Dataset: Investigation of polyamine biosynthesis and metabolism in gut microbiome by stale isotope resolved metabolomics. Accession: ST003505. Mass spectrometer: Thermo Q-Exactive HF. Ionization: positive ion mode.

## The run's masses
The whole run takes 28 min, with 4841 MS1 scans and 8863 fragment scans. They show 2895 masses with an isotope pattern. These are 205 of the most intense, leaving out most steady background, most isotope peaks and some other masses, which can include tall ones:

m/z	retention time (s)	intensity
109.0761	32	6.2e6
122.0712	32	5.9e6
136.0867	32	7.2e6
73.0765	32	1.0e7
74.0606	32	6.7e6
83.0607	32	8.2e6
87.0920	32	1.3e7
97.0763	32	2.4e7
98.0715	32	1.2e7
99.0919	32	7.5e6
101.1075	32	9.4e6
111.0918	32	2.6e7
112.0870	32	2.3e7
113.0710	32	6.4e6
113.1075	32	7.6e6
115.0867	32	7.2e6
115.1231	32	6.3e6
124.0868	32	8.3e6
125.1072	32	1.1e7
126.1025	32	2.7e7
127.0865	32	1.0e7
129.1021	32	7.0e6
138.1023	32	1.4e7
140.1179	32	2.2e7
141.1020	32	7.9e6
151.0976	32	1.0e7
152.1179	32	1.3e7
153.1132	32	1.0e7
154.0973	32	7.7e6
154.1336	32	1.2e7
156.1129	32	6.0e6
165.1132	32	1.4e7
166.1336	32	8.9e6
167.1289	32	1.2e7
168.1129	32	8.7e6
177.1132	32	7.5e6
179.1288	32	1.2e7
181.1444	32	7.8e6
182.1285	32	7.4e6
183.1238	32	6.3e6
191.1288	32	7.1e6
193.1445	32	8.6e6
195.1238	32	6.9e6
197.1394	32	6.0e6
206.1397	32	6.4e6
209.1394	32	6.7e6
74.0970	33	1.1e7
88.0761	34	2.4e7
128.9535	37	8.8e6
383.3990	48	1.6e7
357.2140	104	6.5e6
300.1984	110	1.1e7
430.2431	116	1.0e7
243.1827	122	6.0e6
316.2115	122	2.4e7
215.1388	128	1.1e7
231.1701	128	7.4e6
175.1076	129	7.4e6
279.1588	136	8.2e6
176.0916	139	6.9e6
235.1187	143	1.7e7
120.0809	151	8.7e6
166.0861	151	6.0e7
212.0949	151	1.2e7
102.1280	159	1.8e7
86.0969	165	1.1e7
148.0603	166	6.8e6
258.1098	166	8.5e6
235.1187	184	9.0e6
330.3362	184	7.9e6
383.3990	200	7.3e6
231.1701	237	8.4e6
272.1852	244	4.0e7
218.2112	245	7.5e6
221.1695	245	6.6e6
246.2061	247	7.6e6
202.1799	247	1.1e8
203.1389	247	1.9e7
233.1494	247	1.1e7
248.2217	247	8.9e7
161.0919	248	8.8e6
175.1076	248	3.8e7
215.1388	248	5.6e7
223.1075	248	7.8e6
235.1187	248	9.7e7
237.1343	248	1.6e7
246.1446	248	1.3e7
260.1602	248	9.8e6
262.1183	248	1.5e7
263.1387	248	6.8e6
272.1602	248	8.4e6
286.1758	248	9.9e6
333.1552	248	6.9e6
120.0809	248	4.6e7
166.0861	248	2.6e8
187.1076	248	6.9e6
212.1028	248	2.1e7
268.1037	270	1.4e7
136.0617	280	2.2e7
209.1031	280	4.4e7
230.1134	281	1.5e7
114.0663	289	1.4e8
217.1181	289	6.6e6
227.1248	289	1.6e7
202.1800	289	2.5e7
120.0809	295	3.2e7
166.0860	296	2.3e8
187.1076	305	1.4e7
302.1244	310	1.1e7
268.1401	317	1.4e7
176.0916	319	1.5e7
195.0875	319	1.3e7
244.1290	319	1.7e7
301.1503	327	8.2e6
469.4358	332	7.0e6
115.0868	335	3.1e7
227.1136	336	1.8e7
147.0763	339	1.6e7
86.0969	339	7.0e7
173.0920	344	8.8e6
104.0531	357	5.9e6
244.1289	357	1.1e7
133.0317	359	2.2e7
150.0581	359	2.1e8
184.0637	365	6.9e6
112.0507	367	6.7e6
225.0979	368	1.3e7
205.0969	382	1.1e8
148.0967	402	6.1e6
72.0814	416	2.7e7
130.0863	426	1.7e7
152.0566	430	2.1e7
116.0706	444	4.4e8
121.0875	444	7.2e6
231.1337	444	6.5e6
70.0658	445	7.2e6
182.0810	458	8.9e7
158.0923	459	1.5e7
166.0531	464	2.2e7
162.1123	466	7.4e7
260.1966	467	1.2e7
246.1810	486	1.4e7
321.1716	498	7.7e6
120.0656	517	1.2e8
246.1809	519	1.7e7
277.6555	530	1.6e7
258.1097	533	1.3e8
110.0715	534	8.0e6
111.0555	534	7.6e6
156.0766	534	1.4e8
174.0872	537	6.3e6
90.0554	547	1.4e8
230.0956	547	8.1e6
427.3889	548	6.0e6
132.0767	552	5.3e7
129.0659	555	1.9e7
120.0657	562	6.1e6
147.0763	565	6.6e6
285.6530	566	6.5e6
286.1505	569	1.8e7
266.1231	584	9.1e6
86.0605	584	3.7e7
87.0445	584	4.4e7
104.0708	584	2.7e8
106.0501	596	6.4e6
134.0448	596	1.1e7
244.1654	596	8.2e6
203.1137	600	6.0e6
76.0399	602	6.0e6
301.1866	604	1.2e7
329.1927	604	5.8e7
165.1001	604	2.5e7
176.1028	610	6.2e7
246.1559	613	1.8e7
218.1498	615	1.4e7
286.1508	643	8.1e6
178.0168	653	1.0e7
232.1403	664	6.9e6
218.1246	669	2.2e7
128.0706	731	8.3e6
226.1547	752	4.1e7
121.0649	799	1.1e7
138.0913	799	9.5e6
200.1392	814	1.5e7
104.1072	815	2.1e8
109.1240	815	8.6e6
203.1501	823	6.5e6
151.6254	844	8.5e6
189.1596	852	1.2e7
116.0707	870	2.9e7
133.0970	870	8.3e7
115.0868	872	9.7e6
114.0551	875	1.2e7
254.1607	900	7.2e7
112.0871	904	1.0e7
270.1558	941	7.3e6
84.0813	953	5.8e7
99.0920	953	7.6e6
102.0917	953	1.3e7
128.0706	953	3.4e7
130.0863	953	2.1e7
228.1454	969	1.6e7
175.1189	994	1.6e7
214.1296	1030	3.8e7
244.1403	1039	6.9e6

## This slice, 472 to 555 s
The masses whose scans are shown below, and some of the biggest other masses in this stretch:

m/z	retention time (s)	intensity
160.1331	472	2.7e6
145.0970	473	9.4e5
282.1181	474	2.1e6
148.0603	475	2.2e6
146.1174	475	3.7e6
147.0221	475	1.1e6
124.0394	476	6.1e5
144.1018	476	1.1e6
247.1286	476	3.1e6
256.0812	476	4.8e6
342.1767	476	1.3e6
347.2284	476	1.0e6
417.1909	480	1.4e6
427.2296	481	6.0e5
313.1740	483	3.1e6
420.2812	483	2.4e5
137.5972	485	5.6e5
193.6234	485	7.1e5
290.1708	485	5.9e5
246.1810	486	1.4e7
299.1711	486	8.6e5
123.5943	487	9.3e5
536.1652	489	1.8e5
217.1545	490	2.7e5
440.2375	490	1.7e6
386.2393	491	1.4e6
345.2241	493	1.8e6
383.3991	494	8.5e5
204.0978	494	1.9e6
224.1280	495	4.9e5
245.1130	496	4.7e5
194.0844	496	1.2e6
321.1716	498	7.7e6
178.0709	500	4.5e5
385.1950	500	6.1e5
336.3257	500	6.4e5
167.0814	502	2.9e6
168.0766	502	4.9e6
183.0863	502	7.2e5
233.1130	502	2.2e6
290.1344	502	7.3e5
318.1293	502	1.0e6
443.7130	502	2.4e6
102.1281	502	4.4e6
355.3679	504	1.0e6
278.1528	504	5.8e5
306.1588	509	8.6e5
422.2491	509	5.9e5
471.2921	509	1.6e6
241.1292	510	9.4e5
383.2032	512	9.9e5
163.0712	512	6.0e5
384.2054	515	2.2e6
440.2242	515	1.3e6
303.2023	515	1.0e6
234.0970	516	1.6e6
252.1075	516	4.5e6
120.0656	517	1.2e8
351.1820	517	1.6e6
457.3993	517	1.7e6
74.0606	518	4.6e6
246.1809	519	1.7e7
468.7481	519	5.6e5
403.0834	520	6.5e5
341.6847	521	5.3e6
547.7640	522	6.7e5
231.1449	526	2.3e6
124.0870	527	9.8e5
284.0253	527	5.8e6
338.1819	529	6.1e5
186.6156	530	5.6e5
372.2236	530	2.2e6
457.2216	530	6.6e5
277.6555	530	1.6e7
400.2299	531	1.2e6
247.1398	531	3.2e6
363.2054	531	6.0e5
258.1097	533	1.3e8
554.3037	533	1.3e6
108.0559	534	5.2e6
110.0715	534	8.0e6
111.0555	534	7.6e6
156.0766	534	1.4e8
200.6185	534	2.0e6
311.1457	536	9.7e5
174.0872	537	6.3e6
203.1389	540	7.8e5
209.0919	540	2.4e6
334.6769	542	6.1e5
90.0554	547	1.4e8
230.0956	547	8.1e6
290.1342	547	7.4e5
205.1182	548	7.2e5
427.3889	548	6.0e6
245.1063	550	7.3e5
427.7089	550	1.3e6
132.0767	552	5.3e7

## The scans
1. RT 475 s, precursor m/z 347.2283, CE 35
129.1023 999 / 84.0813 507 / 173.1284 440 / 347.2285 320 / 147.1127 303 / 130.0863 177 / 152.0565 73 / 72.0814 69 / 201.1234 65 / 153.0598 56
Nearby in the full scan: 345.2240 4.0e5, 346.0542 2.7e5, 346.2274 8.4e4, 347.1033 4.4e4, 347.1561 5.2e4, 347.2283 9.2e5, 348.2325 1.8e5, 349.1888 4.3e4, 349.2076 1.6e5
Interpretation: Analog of H-Lys-Leu-OH (CC(C)CC(NC(=O)C(N)CCCCN)C(=O)O); mass difference +87.0320, +C3H5NO2. Ion C15H31N4O5+, neutral C15H30N4O5. The formula is firmer than the structure.
Fragment ions:
84.0813 C5H10N+
129.1023 C6H13N2O+
130.0863 C6H12NO2+
147.1127 C6H15N2O2+
173.1284 C8H17N2O2+
347.2285 C15H31N4O5+ (precursor)

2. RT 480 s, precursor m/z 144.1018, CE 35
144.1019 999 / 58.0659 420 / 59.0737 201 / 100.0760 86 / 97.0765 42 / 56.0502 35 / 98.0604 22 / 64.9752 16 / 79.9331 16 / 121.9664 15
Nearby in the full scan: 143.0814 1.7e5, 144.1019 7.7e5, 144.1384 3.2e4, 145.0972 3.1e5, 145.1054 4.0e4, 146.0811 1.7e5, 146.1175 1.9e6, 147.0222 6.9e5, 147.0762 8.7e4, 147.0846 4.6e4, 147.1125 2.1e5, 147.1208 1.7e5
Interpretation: Ion formula C7H14NO2+; adduct and structure open. Estimated probability 1.00.
Structure candidates for C7H14NO2 [M]+, most likely first:
(2-ethenoxy-2-oxoethyl)-trimethylazanium, C=COC(=O)C[N+](C)(C)C, p=0.14
trimethyl-(2-oxooxolan-3-yl)azanium, C[N+](C)(C)C1CCOC1=O, p=0.10
CC(=O)C(=O)C[N+](C)(C)C (in silico), p=0.10
other, p=0.66
Fragment ions:
56.0502 C3H6N+ (loss of C4H8O2)
58.0659 C3H8N+ (loss of C4H6O2)
98.0604 C5H8NO+ (loss of C2H6O)
100.0760 C5H10NO+ (loss of C2H4O)
144.1019 C7H14NO2+ (precursor)

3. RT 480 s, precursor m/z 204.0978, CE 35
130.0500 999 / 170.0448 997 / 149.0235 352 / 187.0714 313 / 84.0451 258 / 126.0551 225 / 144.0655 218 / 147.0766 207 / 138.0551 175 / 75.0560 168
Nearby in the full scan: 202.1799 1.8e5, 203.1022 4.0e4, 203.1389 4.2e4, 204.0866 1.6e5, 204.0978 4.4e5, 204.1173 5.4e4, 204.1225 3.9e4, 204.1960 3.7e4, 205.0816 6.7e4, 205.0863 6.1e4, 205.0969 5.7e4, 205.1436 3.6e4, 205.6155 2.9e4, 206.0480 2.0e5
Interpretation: Likely formula C7H13N3O4 ([M+H]+, ion C7H14N3O4+). Estimated probability 0.98. Likely class: Carboxylic acids and derivatives.
Structure candidates for C7H13N3O4 [M+H]+, most likely first:
Glycyl-L-glutamine, NCC(=O)NC(CCC(N)=O)C(=O)O, p=0.15
other, p=0.85
Fragment ions:
75.0560 C2H7N2O+
84.0451 C4H6NO+
126.0551 C6H8NO2+ (loss of CH6N2O2)
130.0500 C5H8NO3+ (loss of C2H6N2O)
144.0655 C6H10NO3+ (loss of CH4N2O)
147.0766 C5H11N2O3+ (loss of C2H3NO)
187.0714 C7H11N2O4+ (loss of NH3)

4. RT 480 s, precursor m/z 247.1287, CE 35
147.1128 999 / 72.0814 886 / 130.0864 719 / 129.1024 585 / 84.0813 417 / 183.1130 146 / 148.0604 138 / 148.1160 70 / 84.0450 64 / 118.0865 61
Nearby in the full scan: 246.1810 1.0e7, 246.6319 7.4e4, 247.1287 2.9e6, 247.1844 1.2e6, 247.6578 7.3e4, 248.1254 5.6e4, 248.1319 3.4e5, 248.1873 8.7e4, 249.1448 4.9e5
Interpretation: Likely formula C10H18N2O5 ([M+H]+, ion C10H19N2O5+). Estimated probability 1.00. Likely class: Carboxylic acids and derivatives.
Fragment ions:
72.0814 C4H10N+
84.0450 C4H6NO+
84.0813 C5H10N+
118.0865 C5H12NO2+
129.1024 C6H13N2O+
130.0864 C6H12NO2+
147.1128 C6H15N2O2+
148.0604 C5H10NO4+ (loss of C5H9NO)
183.1130 C9H15N2O2+ (loss of CH2O2 + H2O)

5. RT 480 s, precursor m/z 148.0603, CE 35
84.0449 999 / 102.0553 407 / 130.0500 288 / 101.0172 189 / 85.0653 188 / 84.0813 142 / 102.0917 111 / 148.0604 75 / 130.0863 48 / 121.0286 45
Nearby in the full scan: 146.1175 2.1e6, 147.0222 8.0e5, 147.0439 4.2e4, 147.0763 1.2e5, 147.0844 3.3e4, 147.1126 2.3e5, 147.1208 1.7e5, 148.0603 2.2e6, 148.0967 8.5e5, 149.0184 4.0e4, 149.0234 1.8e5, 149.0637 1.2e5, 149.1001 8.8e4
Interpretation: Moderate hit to glutamic acid, NC(CCC(=O)O)C(=O)O; C5H9NO4 as [M+H]+. The formula is firmer than the structure. Compound class: Organic acids and derivatives > Carboxylic acids and derivatives.
Fragment ions:
84.0449 C4H6NO+ (loss of CH2O2 + H2O)
102.0553 C4H8NO2+ (loss of CH2O2)
130.0500 C5H8NO3+ (loss of H2O)
148.0604 C5H10NO4+ (precursor)

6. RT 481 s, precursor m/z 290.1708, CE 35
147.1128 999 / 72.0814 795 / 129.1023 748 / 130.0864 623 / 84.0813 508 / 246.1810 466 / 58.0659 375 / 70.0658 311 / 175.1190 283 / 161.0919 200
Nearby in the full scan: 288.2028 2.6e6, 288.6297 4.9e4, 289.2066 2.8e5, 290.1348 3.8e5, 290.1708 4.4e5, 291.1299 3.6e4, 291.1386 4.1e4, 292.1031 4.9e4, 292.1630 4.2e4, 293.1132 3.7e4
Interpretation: Ion formula probably C12H24N3O5+. The call may need more than this one scan. Estimated probability 0.82.
Fragment ions:
58.0659 C3H8N+
70.0658 C4H8N+
72.0814 C4H10N+
84.0813 C5H10N+
129.1023 C6H13N2O+
130.0864 C6H12NO2+
147.1128 C6H15N2O2+
161.0919 C6H13N2O3+
246.1810 C11H24N3O3+ (loss of CO2)

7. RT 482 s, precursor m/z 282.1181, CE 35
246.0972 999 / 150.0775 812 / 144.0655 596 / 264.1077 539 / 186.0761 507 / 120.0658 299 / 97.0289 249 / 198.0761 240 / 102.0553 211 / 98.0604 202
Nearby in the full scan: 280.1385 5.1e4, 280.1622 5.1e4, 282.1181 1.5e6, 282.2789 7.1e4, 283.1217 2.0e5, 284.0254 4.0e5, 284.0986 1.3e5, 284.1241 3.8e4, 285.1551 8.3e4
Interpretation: Ion formula C10H20NO8+; adduct and structure open. Estimated probability 1.00.
Fragment ions:
97.0289 C5H5O2+
98.0604 C5H8NO+
102.0553 C4H8NO2+
120.0658 C4H10NO3+
144.0655 C6H10NO3+
186.0761 C8H12NO4+
198.0761 C9H12NO4+
246.0972 C10H16NO6+ (loss of 2 H2O)
264.1077 C10H18NO7+ (loss of H2O)

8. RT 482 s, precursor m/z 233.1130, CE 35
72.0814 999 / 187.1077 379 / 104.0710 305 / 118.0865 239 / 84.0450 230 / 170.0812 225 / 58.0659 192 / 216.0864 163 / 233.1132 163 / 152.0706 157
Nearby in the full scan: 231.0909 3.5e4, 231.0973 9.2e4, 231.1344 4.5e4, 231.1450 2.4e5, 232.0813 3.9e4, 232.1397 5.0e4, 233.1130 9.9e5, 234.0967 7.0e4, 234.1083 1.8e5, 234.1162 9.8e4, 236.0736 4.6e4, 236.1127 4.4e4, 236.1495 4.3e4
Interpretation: Likely formula C9H16N2O5 ([M+H]+, ion C9H17N2O5+). Estimated probability 0.98. Likely class: Carboxylic acids and derivatives.
Fragment ions:
58.0659 C3H8N+
72.0814 C4H10N+
84.0450 C4H6NO+
104.0710 C4H10NO2+
118.0865 C5H12NO2+
152.0706 C8H10NO2+
170.0812 C8H12NO3+ (loss of CH5NO2)
187.1077 C8H15N2O3+ (loss of CH2O2)
216.0864 C9H14NO5+ (loss of NH3)
233.1132 C9H17N2O5+ (precursor)

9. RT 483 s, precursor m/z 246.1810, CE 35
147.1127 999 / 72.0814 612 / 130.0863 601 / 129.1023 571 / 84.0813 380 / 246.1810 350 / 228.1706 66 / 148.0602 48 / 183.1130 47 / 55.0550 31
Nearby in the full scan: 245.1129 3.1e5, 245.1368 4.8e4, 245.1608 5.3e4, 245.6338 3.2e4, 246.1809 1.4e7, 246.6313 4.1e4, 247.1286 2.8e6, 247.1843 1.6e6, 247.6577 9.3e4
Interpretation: Ion formula C11H24N3O3+; adduct and structure open. Estimated probability 1.00. Likely class: Carboxylic acids and derivatives.
Fragment ions:
72.0814 C4H10N+
84.0813 C5H10N+
129.1023 C6H13N2O+
130.0863 C6H12NO2+
147.1127 C6H15N2O2+ (loss of C5H9NO)
183.1130 C9H15N2O2+
228.1706 C11H22N3O2+ (loss of H2O)
246.1810 C11H24N3O3+ (precursor)

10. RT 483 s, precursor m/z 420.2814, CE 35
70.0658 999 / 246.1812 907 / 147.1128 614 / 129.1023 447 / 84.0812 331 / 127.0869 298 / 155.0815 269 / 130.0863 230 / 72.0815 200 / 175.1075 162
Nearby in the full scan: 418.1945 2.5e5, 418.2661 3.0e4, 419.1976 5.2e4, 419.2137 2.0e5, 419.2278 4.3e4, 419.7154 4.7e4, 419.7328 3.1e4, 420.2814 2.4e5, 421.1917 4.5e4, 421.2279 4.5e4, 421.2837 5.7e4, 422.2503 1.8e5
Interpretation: By mass alone: 155.0815 C7H11N2O2+, 147.1128 C6H15N2O2+, 130.0863 C6H12NO2+, 129.1023 C6H13N2O+, 127.0869 C6H11N2O+, 84.0812 C5H10N+, 72.0815 C4H10N+, 70.0658 C4H8N+. Candidate ion formulas, none certain: C18H38N5O6+, score 0.46.

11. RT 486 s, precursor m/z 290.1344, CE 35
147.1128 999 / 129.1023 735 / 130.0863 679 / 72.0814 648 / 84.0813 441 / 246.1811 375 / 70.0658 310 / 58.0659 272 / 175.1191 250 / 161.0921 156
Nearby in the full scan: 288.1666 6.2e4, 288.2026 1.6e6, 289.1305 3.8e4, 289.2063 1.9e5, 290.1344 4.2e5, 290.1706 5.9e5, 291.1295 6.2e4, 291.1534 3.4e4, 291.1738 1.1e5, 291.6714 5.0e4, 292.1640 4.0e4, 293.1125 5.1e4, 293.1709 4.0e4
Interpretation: Likely formula C11H19N3O6 ([M+H]+, ion C11H20N3O6+). Estimated probability 1.00.
Fragment ions:
58.0659 C3H8N+
70.0658 C4H8N+
72.0814 C4H10N+
84.0813 C5H10N+
129.1023 C6H13N2O+
130.0863 C6H12NO2+
147.1128 C6H15N2O2+
161.0921 C6H13N2O3+

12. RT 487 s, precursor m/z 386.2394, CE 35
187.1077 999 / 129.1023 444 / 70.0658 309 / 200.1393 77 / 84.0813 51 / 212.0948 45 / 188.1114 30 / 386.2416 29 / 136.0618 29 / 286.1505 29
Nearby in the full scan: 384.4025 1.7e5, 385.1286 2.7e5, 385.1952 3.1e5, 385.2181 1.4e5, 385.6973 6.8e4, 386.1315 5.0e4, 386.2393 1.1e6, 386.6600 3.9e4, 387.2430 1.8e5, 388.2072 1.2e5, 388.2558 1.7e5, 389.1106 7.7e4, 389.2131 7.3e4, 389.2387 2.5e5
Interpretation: Likely formula C17H31N5O5 ([M+H]+, ion C17H32N5O5+). Estimated probability 0.97. Likely class: Polypeptides.
Structure candidates for C17H31N5O5 [M+H]+, most likely first:
CC(NC(=O)C1CCCN1C(=O)C(C)NC(=O)C(N)CCCCN)C(=O)O (in silico), p=0.14
CC(N)C(=O)NC(CCCCN)C(=O)N1CCCC1C(=O)NC(C)C(=O)O (in silico), p=0.03
other, p=0.83
Fragment ions:
70.0658 C4H8N+
84.0813 C5H10N+
129.1023 C6H13N2O+
187.1077 C8H15N2O3+
200.1393 C9H18N3O2+
386.2416 C17H32N5O5+ (precursor)

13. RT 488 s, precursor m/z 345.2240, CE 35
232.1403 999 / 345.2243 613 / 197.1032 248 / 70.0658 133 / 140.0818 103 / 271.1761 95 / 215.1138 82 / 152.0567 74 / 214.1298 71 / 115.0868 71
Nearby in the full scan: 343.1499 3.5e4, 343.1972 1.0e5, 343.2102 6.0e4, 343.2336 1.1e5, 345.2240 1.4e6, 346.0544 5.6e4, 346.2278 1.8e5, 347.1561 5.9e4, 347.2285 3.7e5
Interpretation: Ion formula C14H29N6O4+; adduct and structure open. Estimated probability 1.00. Likely class: Polypeptides.
Fragment ions:
70.0658 C4H8N+
115.0868 C5H11N2O+
140.0818 C6H10N3O+
152.0567 C5H6N5O+
197.1032 C8H13N4O2+
214.1298 C8H16N5O2+
215.1138 C8H15N4O3+
232.1403 C8H18N5O3+
271.1761 C12H23N4O3+ (loss of C2H6N2O)
345.2243 C14H29N6O4+ (precursor)

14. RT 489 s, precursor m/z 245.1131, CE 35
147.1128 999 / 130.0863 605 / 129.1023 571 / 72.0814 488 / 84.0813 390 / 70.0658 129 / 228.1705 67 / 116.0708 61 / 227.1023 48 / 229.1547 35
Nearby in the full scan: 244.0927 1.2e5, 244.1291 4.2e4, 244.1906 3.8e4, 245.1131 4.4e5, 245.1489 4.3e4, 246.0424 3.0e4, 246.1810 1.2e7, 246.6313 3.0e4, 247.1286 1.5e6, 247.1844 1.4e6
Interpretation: Likely formula C10H16N2O5 ([M+H]+, ion C10H17N2O5+). Estimated probability 0.93. Likely class: Carboxylic acids and derivatives.
Structure candidates for C10H16N2O5 [M+H]+, most likely first:
Prolylglutamic acid, O=C(O)CCC(NC(=O)C1CCCN1)C(=O)O, p=0.06
6-amino-2-[[(Z)-3-carboxyprop-2-enoyl]amino]hexanoic acid, NCCCCC(NC(=O)C=CC(=O)O)C(=O)O, p=0.04
other, p=0.90
Fragment ions:
70.0658 C4H8N+
72.0814 C4H10N+
84.0813 C5H10N+
116.0708 C5H10NO2+
129.1023 C6H13N2O+
130.0863 C6H12NO2+
147.1128 C6H15N2O2+ (loss of C4H2O3)
227.1023 C10H15N2O4+ (loss of H2O)

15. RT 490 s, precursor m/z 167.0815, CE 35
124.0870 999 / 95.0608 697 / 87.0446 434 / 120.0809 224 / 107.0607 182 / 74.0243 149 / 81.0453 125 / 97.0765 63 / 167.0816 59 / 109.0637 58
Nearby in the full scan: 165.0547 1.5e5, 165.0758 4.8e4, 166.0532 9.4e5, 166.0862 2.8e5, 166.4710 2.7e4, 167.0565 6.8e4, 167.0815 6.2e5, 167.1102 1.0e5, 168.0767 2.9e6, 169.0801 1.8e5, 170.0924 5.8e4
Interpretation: Losses from the precursor: C2H4O2 to 107.0607. By mass alone: 120.0809 C8H10N+, 107.0607 C6H7N2+, 97.0765 C5H9N2+, 95.0608 C5H7N2+, 87.0446 C4H7O2+, 81.0453 C4H5N2+, 74.0243 C2H4NO2+.

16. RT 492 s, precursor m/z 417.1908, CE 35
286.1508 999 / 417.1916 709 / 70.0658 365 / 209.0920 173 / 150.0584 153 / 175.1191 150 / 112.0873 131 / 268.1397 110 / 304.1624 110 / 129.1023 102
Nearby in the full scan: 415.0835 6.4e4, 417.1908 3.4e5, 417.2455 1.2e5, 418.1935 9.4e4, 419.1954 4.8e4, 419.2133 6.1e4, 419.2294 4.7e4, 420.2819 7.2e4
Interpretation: [M+H-H2O]+ of C16H30N6O6S; a weak lead is Glu-Arg-Met, CSCCC(NC(=O)C(CCCN=C(N)N)NC(=O)C(N)CCC(=O)O)C(=O)O or something close to it. Estimated probability 0.51.
Structure candidates, most likely first:
Glu-Arg-Met, CSCCC(NC(=O)C(CCCN=C(N)N)NC(=O)C(N)CCC(=O)O)C(=O)O as [M+H-H2O]+, p=0.28
CSCCC(NC(=O)C(CCCNC(=N)N)NC(=O)C1CCC(=O)N1)C(=O)O as [M+H]+ (in silico), p=0.04
other, p=0.68
Fragment ions:
70.0658 C4H8N+
112.0873 C5H10N3+
129.1023 C6H13N2O+
150.0584 C5H12NO2S+
175.1191 C6H15N4O2+
209.0920 C10H13N2O3+
286.1508 C11H20N5O4+
304.1624 C11H22N5O5+
417.1916 C16H29N6O5S+ (precursor)

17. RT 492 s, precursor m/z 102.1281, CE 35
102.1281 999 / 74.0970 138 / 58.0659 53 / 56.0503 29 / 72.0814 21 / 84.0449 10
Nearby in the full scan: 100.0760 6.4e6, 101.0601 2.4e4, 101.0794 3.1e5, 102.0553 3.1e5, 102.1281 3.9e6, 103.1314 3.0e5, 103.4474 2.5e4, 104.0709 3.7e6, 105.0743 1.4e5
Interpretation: [M+H]+ of C6H15N; best candidate, uncertain: Triethylamine, CCN(CC)CC. Estimated probability 0.55. Likely class: Organonitrogen compounds.
Structure candidates for C6H15N [M+H]+, most likely first:
Triethylamine, CCN(CC)CC, p=0.55
other, p=0.45
Fragment ions:
58.0659 C3H8N+ (loss of C3H8)
72.0814 C4H10N+ (loss of C2H6)
74.0970 C4H12N+ (loss of C2H4)
102.1281 C6H16N+ (precursor)

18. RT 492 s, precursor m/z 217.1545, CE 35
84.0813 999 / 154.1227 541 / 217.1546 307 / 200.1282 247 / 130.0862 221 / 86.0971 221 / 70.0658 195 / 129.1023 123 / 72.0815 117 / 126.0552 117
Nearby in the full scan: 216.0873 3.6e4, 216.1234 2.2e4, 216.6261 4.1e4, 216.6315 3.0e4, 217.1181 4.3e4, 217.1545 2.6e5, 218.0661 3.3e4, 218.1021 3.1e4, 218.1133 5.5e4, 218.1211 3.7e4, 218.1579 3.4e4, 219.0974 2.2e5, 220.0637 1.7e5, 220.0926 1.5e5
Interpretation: Likely formula C10H20N2O3 ([M+H]+, ion C10H21N2O3+). Estimated probability 0.95. Likely class: Carboxylic acids and derivatives.
Fragment ions:
70.0658 C4H8N+
72.0815 C4H10N+
84.0813 C5H10N+
86.0971 C5H12N+
129.1023 C6H13N2O+ (loss of C4H8O2)
130.0862 C6H12NO2+ (loss of C4H9NO)
154.1227 C9H16NO+ (loss of CH5NO2)
200.1282 C10H18NO3+ (loss of NH3)
217.1546 C10H21N2O3+ (precursor)

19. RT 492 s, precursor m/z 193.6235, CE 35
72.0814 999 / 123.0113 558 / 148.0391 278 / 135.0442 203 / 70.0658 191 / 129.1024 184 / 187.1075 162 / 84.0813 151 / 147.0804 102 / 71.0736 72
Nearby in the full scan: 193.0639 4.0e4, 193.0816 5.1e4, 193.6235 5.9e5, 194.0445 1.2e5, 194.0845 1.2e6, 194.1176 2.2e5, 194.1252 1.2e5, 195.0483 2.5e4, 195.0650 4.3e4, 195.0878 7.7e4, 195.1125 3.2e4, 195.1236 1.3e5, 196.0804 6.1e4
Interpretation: Unknown. The spectrum may be mixed.

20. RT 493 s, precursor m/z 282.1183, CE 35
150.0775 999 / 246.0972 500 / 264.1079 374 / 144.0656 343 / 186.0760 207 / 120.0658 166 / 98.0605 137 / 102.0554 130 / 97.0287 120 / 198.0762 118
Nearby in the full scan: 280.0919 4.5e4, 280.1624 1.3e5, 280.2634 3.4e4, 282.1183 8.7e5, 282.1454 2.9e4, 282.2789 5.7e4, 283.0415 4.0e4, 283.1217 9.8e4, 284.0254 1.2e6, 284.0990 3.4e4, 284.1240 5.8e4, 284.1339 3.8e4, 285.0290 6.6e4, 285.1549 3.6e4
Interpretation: Ion formula C10H20NO8+; adduct and structure open. Estimated probability 0.93.
Fragment ions:
97.0287 C5H5O2+
98.0605 C5H8NO+
102.0554 C4H8NO2+
120.0658 C4H10NO3+
144.0656 C6H10NO3+
186.0760 C8H12NO4+
198.0762 C9H12NO4+
246.0972 C10H16NO6+ (loss of 2 H2O)
264.1079 C10H18NO7+ (loss of H2O)

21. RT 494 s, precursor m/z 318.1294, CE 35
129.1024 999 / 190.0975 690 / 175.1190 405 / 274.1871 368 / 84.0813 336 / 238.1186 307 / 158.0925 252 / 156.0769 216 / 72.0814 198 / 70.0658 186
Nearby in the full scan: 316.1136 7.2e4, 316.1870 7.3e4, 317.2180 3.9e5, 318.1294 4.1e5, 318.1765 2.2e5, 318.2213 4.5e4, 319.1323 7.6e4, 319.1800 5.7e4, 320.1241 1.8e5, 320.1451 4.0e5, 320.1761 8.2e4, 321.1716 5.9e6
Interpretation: Likely formula C12H19N3O7 ([M+H]+, ion C12H20N3O7+). A better scan would help confirm this. Estimated probability 0.92.
Structure candidates for C12H19N3O7 [M+H]+, most likely first:
<small>D</small>-Fructose-<small>L</small>-histidine, O=C(O)C(Cc1cnc[nH]1)NCC(=O)C(O)C(O)C(O)CO, p=0.18
N-(1-Deoxy-1-fructosyl)histidine, O=C(O)C(Cc1c[nH]cn1)NCC1(O)OC(CO)C(O)C1O, p=0.11
O=C(O)C(Cc1cnc[nH]1)NCC1(O)OCC(O)C(O)C1O, p=0.04
other, p=0.67
Fragment ions:
70.0658 C4H8N+
72.0814 C4H10N+
84.0813 C5H10N+
129.1024 C6H13N2O+
156.0769 C6H10N3O2+
158.0925 C6H12N3O2+
190.0975 C10H12N3O+
238.1186 C11H16N3O3+ (loss of CH4O4)

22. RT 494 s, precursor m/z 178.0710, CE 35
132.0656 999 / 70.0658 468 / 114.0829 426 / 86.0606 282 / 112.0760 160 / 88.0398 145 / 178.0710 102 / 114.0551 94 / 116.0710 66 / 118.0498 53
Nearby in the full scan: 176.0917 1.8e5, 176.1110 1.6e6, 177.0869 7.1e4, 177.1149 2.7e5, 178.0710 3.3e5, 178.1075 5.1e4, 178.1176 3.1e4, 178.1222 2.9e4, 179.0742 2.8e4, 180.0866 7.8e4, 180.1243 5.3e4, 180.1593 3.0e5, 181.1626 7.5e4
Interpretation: Likely formula C6H11NO5 ([M+H]+, ion C6H12NO5+). Estimated probability 0.96. Likely class: Carboxylic acids and derivatives.
Structure candidates for C6H11NO5 [M+H]+, most likely first:
2-(carboxymethylamino)-3-hydroxybutanoic acid, CC(O)C(NCC(=O)O)C(=O)O, p=0.13
N-(2-hydroxyethyl)iminodiacetic acid, O=C(O)CN(CCO)CC(=O)O, p=0.04
CC(NC(CO)C(=O)O)C(=O)O (in silico), p=0.03
other, p=0.80
Fragment ions:
70.0658 C4H8N+
86.0606 C4H8NO+ (loss of C2H4O4)
88.0398 C3H6NO2+ (loss of C3H6O3)
114.0551 C5H8NO2+ (loss of CH2O2 + H2O)
116.0710 C5H10NO2+ (loss of CH2O3)
118.0498 C4H8NO3+ (loss of C2H4O2)
132.0656 C5H10NO3+ (loss of CH2O2)
178.0710 C6H12NO5+ (precursor)

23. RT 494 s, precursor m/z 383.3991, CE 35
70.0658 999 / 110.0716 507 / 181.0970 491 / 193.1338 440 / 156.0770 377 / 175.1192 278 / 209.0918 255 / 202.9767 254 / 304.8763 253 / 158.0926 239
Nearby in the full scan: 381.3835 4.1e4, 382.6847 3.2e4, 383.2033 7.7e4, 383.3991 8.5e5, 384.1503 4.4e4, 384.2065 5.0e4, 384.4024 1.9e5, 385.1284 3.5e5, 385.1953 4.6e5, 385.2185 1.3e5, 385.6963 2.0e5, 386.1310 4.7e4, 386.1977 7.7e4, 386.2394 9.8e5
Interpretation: Ion formula C24H51N2O+; adduct and structure open. Another ion of the same compound would help confirm this.

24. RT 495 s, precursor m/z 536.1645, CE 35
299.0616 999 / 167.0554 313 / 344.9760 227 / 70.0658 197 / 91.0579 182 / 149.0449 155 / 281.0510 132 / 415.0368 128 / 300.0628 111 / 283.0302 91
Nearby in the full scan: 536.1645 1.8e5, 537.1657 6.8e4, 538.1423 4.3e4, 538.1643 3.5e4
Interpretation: By mass alone: 149.0449 C5H9O5+, 70.0658 C4H8N+.

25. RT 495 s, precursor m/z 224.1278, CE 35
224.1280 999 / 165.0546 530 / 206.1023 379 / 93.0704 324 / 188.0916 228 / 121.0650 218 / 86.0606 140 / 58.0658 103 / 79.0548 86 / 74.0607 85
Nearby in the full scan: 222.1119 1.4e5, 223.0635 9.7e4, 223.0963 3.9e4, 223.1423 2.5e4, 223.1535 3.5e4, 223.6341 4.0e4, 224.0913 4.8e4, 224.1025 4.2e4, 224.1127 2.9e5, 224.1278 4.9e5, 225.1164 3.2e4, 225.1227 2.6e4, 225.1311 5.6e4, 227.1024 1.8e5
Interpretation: Ion formula C12H18NO3+; adduct and structure open. Estimated probability 0.99.
Fragment ions:
58.0658 C3H8N+
74.0607 C3H8NO+
79.0548 C6H7+
86.0606 C4H8NO+
93.0704 C7H9+
121.0650 C8H9O+
165.0546 C9H9O3+ (loss of C3H9N)
224.1280 C12H18NO3+ (precursor)

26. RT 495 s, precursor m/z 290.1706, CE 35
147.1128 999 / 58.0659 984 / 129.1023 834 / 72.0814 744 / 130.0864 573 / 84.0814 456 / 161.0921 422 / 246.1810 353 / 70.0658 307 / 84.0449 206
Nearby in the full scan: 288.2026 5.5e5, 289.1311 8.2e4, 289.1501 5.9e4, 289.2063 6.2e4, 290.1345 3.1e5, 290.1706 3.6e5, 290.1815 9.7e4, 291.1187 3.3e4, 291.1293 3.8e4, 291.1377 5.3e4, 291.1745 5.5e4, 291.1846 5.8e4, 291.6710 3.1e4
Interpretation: Ion formula probably C12H24N3O5+. The call may need more than this one scan. Estimated probability 0.82. The spectrum may be mixed.
Fragment ions:
58.0659 C3H8N+
70.0658 C4H8N+
72.0814 C4H10N+
84.0449 C4H6NO+
84.0814 C5H10N+
129.1023 C6H13N2O+
130.0864 C6H12NO2+
147.1128 C6H15N2O2+
161.0921 C6H13N2O3+
246.1810 C11H24N3O3+ (loss of CO2)

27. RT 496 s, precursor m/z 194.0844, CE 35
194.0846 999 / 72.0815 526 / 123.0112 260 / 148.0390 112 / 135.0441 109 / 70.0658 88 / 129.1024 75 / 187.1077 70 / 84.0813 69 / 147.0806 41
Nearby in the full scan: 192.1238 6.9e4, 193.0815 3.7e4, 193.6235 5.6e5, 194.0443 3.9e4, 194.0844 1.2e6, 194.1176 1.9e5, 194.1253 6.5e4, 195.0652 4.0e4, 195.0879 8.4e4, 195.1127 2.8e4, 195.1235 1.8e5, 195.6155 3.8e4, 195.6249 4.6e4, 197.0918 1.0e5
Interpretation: Ion formula probably C7H16NO3S+. Estimated probability 0.77.
Fragment ions:
70.0658 C4H8N+
72.0815 C4H10N+
84.0813 C5H10N+
123.0112 C3H7O3S+ (loss of C4H9N)
194.0846 C7H16NO3S+ (precursor)

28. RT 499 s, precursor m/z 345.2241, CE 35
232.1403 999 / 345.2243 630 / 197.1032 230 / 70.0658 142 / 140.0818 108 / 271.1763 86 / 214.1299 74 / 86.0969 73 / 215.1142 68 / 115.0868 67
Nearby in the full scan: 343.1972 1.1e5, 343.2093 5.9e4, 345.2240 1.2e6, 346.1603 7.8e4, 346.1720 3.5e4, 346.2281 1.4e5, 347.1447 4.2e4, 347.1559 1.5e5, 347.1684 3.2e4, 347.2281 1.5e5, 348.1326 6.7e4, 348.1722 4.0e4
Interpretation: [M+H]+ of C14H28N6O4; a weak lead is Gly-Arg-Ile, CCC(C)C(NC(=O)C(CCCN=C(N)N)NC(=O)CN)C(=O)O or something close to it. Estimated probability 0.51.
Fragment ions:
70.0658 C4H8N+
86.0969 C5H12N+
115.0868 C5H11N2O+
140.0818 C6H10N3O+
197.1032 C8H13N4O2+
214.1299 C8H16N5O2+
215.1142 C8H15N4O3+
232.1403 C8H18N5O3+
271.1763 C12H23N4O3+ (loss of C2H6N2O)
345.2243 C14H29N6O4+ (precursor)

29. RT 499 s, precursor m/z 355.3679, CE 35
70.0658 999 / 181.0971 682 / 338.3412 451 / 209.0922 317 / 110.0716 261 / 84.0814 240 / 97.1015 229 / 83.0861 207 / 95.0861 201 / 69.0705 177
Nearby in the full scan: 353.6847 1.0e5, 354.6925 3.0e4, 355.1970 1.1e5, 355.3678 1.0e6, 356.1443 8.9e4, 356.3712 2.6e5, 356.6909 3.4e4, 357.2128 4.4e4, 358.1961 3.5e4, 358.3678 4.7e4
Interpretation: A weak lead: FA 22:1 amide, C22H43NO, [M+NH4]+. A better scan would help confirm this. Estimated probability 0.73.
Fragment ions:
69.0705 C5H9+
70.0658 C4H8N+
83.0861 C6H11+
84.0814 C5H10N+
95.0861 C7H11+
97.1015 C7H13+

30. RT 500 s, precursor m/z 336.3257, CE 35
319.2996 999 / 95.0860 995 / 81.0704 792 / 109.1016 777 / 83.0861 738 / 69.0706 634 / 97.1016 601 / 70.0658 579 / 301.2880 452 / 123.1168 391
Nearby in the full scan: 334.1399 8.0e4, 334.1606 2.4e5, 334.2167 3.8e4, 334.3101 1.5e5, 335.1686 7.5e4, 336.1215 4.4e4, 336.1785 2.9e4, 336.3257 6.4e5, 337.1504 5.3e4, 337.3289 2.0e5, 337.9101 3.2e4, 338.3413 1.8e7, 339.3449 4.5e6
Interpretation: Likely formula C22H41NO ([M+H]+, ion C22H42NO+). Estimated probability 0.90.
Fragment ions:
69.0706 C5H9+
70.0658 C4H8N+
81.0704 C6H9+
83.0861 C6H11+
95.0860 C7H11+
97.1016 C7H13+
109.1016 C8H13+
123.1168 C9H15+
319.2996 C22H39O+ (loss of NH3)

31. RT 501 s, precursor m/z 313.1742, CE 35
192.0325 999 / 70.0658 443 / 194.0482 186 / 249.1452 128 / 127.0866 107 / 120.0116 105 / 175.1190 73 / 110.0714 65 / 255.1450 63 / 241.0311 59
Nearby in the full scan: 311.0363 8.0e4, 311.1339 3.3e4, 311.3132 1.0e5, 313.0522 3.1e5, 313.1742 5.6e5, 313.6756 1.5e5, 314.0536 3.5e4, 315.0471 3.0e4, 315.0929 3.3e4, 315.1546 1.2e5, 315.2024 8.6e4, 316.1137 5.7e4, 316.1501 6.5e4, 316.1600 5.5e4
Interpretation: By mass alone: 127.0866 C6H11N2O+, 110.0714 C5H8N3+, 70.0658 C4H8N+.

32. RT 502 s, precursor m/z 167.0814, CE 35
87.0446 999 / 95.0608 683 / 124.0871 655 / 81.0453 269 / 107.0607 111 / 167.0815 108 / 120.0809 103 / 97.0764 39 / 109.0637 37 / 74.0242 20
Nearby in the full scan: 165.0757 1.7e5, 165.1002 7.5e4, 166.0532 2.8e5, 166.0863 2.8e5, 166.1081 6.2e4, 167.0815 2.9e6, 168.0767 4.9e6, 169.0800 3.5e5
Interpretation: Ion formula C8H11N2O2+; adduct and structure open. May be an in-source fragment. Estimated probability 0.93.
Fragment ions:
81.0453 C4H5N2+ (loss of C4H6O2)
87.0446 C4H7O2+ (loss of C4H4N2)
95.0608 C5H7N2+ (loss of C3H4O2)
107.0607 C6H7N2+ (loss of C2H4O2)
167.0815 C8H11N2O2+ (precursor)

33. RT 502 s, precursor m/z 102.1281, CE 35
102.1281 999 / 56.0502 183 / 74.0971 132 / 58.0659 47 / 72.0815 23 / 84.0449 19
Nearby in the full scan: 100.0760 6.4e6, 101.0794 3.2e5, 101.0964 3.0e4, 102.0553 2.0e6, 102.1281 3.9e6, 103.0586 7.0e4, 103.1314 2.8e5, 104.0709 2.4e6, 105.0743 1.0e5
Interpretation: Ion formula probably C6H16N+. Estimated probability 0.63. Likely class: Organonitrogen compounds.
Structure candidates for C6H15N [M+H]+, most likely first:
Triethylamine, CCN(CC)CC, p=0.49
other, p=0.51
Fragment ions:
58.0659 C3H8N+ (loss of C3H8)
72.0815 C4H10N+ (loss of C2H6)
74.0971 C4H12N+ (loss of C2H4)
102.1281 C6H16N+ (precursor)

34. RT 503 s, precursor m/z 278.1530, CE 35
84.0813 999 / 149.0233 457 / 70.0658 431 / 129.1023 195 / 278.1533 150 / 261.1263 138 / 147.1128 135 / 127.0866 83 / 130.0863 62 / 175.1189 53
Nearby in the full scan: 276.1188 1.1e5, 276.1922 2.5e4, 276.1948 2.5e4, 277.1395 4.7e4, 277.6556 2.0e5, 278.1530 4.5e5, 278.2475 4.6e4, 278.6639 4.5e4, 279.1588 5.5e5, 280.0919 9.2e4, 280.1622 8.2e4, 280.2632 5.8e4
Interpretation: Losses from the precursor: NH3 to 261.1263. By mass alone: 147.1128 C6H15N2O2+, 130.0863 C6H12NO2+, 129.1023 C6H13N2O+, 127.0866 C6H11N2O+, 84.0813 C5H10N+, 70.0658 C4H8N+.

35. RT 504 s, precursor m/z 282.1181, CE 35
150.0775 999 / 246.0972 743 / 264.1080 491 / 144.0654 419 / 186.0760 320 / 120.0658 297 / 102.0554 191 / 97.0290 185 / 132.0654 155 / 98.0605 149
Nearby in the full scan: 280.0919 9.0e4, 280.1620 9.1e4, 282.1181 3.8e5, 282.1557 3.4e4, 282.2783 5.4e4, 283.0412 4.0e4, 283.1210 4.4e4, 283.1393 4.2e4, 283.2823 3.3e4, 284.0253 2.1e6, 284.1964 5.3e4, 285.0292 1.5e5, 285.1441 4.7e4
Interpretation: Ion formula C10H20NO8+; adduct and structure open. Estimated probability 0.93.
Fragment ions:
97.0290 C5H5O2+
98.0605 C5H8NO+
102.0554 C4H8NO2+
120.0658 C4H10NO3+
132.0654 C5H10NO3+
144.0654 C6H10NO3+
186.0760 C8H12NO4+
246.0972 C10H16NO6+ (loss of 2 H2O)
264.1080 C10H18NO7+ (loss of H2O)

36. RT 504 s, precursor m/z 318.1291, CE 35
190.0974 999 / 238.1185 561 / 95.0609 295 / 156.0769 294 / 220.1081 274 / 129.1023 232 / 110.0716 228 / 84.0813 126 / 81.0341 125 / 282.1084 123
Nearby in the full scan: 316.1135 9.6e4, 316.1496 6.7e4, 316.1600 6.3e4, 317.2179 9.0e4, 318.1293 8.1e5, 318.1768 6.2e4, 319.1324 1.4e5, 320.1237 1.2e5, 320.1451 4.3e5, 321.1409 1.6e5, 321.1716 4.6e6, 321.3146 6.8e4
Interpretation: Likely formula C12H19N3O7 ([M+H]+, ion C12H20N3O7+). Estimated probability 0.96. Likely class: Carboxylic acids and derivatives.
Structure candidates for C12H19N3O7 [M+H]+, most likely first:
<small>D</small>-Fructose-<small>L</small>-histidine, O=C(O)C(Cc1cnc[nH]1)NCC(=O)C(O)C(O)C(O)CO, p=0.20
N-(1-Deoxy-1-fructosyl)histidine, O=C(O)C(Cc1c[nH]cn1)NCC1(O)OC(CO)C(O)C1O, p=0.12
O=C(O)C(Cc1cnc[nH]1)NCC1(O)OCC(O)C(O)C1O, p=0.05
other, p=0.63
Fragment ions:
81.0341 C5H5O+
84.0813 C5H10N+
95.0609 C5H7N2+
110.0716 C5H8N3+
129.1023 C6H13N2O+
156.0769 C6H10N3O2+
190.0974 C10H12N3O+
220.1081 C11H14N3O2+
238.1185 C11H16N3O3+ (loss of CH4O4)
282.1084 C12H16N3O5+ (loss of 2 H2O)

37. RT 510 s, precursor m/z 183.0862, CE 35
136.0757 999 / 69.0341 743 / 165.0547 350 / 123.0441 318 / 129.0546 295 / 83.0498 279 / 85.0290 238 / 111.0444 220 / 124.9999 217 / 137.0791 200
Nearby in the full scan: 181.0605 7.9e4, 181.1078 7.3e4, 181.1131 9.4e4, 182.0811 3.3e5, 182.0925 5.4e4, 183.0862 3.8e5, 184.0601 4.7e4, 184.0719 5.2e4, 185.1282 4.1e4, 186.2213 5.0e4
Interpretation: Losses from the precursor: 3 H2O to 129.0546. By mass alone: 83.0498 C5H7O+, 69.0341 C4H5O+.

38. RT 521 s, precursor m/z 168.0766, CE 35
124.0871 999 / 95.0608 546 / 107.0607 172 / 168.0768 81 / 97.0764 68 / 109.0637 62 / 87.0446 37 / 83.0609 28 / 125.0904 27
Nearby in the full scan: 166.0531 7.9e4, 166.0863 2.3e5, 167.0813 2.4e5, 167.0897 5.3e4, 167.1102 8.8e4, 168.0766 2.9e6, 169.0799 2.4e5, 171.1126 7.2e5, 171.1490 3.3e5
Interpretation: [M+H]+ of C7H9N3O2, probably Spinacine, O=C(O)C1Cc2[nH]cnc2CN1. Estimated probability 0.76.
Structure candidates for C7H9N3O2 [M+H]+, most likely first:
Spinacine, O=C(O)C1Cc2[nH]cnc2CN1, p=0.76
other, p=0.24
Fragment ions:
95.0608 C5H7N2+ (loss of C2H3NO2)
97.0764 C5H9N2+ (loss of C2HNO2)
107.0607 C6H7N2+ (loss of CH3NO2)
124.0871 C6H10N3+ (loss of CO2)
168.0768 C7H10N3O2+ (precursor)

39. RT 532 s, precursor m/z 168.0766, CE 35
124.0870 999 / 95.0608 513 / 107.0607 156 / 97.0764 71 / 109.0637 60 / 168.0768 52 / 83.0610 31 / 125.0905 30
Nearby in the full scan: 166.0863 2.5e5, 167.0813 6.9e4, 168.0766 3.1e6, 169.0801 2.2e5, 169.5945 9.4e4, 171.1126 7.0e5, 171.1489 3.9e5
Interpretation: [M+H]+ of C7H9N3O2, probably Spinacine, O=C(O)C1Cc2[nH]cnc2CN1. Estimated probability 0.76.
Structure candidates for C7H9N3O2 [M+H]+, most likely first:
Spinacine, O=C(O)C1Cc2[nH]cnc2CN1, p=0.76
other, p=0.24
Fragment ions:
95.0608 C5H7N2+ (loss of C2H3NO2)
97.0764 C5H9N2+ (loss of C2HNO2)
107.0607 C6H7N2+ (loss of CH3NO2)
124.0870 C6H10N3+ (loss of CO2)
168.0768 C7H10N3O2+ (precursor)

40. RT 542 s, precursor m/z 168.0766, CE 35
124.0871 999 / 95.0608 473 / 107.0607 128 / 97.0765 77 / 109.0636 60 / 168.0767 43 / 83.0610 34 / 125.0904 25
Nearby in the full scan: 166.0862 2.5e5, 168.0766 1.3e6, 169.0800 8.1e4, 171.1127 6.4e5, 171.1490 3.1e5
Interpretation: [M+H]+ of C7H9N3O2, probably Spinacine, O=C(O)C1Cc2[nH]cnc2CN1. Estimated probability 0.76.
Structure candidates for C7H9N3O2 [M+H]+, most likely first:
Spinacine, O=C(O)C1Cc2[nH]cnc2CN1, p=0.76
other, p=0.24
Fragment ions:
95.0608 C5H7N2+ (loss of C2H3NO2)
97.0765 C5H9N2+ (loss of C2HNO2)
107.0607 C6H7N2+ (loss of CH3NO2)
124.0871 C6H10N3+ (loss of CO2)
168.0767 C7H10N3O2+ (precursor)

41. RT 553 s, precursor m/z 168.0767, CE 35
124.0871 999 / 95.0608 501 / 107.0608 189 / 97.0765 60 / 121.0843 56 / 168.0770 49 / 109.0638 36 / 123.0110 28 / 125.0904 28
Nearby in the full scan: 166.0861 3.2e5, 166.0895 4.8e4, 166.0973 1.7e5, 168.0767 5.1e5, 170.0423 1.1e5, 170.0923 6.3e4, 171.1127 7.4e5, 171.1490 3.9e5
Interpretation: [M+H]+ of C7H9N3O2, probably Spinacine, O=C(O)C1Cc2[nH]cnc2CN1. Estimated probability 0.76.
Structure candidates for C7H9N3O2 [M+H]+, most likely first:
Spinacine, O=C(O)C1Cc2[nH]cnc2CN1, p=0.76
other, p=0.24
Fragment ions:
95.0608 C5H7N2+ (loss of C2H3NO2)
97.0765 C5H9N2+ (loss of C2HNO2)
107.0608 C6H7N2+ (loss of CH3NO2)
124.0871 C6H10N3+ (loss of CO2)
168.0770 C7H10N3O2+ (precursor)

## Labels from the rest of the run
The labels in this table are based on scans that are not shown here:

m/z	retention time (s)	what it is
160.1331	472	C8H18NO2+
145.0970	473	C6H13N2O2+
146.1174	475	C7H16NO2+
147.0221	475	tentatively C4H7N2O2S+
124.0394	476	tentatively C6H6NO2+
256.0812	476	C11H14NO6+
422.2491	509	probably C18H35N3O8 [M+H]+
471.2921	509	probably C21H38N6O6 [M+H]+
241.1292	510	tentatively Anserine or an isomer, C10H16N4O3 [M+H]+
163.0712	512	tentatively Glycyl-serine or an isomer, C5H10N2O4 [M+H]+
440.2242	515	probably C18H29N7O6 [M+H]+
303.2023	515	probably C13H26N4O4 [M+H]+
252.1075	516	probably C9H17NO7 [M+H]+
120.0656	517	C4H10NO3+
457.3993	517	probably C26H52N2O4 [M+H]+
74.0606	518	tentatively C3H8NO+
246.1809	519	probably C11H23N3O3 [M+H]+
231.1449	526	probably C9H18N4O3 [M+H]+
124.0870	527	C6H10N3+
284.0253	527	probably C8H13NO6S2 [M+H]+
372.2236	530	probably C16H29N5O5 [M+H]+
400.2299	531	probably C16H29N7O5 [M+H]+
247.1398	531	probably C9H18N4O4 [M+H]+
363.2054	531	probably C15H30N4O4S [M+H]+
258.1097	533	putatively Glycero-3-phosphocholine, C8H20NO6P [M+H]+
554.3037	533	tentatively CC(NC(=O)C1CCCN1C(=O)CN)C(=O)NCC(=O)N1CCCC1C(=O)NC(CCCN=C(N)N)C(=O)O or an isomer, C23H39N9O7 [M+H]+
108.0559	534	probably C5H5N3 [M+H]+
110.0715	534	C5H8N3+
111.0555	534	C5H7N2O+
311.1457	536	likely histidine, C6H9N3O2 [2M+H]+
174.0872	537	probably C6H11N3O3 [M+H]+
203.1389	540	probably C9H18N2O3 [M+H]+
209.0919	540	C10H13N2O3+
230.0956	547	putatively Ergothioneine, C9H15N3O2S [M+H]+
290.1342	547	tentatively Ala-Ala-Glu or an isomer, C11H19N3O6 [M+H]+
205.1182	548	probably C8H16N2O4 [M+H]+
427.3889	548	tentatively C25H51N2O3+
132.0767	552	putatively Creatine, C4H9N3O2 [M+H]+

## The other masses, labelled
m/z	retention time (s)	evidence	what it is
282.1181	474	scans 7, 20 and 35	C10H20NO8+
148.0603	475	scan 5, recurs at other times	tentatively glutamic acid or an isomer, C5H9NO4 [M+H]+ (perhaps background, or a peak's tail)
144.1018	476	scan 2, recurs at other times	C7H14NO2+ (perhaps background, or a peak's tail)
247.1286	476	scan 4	probably C10H18N2O5 [M+H]+
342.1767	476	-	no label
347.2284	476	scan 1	C15H31N4O5+
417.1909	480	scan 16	tentatively Glu-Arg-Met or an isomer, C16H30N6O6S [M+H-H2O]+
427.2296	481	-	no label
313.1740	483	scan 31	no label
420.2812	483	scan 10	no label
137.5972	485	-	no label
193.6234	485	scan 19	no label
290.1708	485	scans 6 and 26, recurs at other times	tentatively C12H24N3O5+ (perhaps background, or a peak's tail)
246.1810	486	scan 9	C11H24N3O3+
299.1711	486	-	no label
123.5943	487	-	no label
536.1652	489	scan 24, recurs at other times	no label (perhaps background, or a peak's tail)
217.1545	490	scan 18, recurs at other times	probably C10H20N2O3 [M+H]+ (perhaps background, or a peak's tail)
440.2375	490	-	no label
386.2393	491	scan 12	probably C17H31N5O5 [M+H]+
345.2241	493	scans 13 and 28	tentatively Gly-Arg-Ile or an isomer, C14H28N6O4 [M+H]+
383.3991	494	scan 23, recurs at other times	probably C24H51N2O+ (perhaps background, or a peak's tail)
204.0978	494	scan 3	probably C7H13N3O4 [M+H]+
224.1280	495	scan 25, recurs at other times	C12H18NO3+ (perhaps background, or a peak's tail)
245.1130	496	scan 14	probably C10H16N2O5 [M+H]+
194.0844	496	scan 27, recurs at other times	tentatively C7H16NO3S+ (perhaps background, or a peak's tail)
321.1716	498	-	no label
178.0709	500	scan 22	probably C6H11NO5 [M+H]+
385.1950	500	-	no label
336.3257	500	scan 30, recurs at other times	probably C22H41NO [M+H]+ (perhaps background, or a peak's tail)
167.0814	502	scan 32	probably C8H11N2O2+
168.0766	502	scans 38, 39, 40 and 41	likely Spinacine, C7H9N3O2 [M+H]+
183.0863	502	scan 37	no label
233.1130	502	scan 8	probably C9H16N2O5 [M+H]+
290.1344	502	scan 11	probably C11H19N3O6 [M+H]+
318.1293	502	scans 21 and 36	probably C12H19N3O7 [M+H]+
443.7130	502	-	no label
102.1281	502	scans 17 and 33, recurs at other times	tentatively Triethylamine, C6H15N [M+H]+, usually a lab contaminant (perhaps background, or a peak's tail)
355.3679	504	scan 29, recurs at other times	tentatively FA 22:1 amide, C22H43NO [M+NH4]+, usually a lab contaminant (perhaps background, or a peak's tail)
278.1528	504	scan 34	no label
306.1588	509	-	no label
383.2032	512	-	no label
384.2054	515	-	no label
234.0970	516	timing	probably [M+H-H2O]+ of the molecule that gives 252.1075 (C9H17NO7)
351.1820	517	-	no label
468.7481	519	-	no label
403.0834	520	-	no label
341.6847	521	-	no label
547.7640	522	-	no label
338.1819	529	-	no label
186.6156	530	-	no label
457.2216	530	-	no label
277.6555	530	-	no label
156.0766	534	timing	probably [M+H]+ of the molecule that gives 311.1457 (likely histidine)
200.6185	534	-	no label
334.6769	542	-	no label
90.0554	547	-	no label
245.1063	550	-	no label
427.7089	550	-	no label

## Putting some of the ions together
- At 516 s, 2 masses probably come from one molecule, C9H17NO7: 252.1075 [M+H]+ and 234.0970 [M+H-H2O]+.
- At 536 s, 2 masses probably come from one molecule, likely histidine (C6H9N3O2): 311.1457 [2M+H]+ and 156.0766 [M+H]+.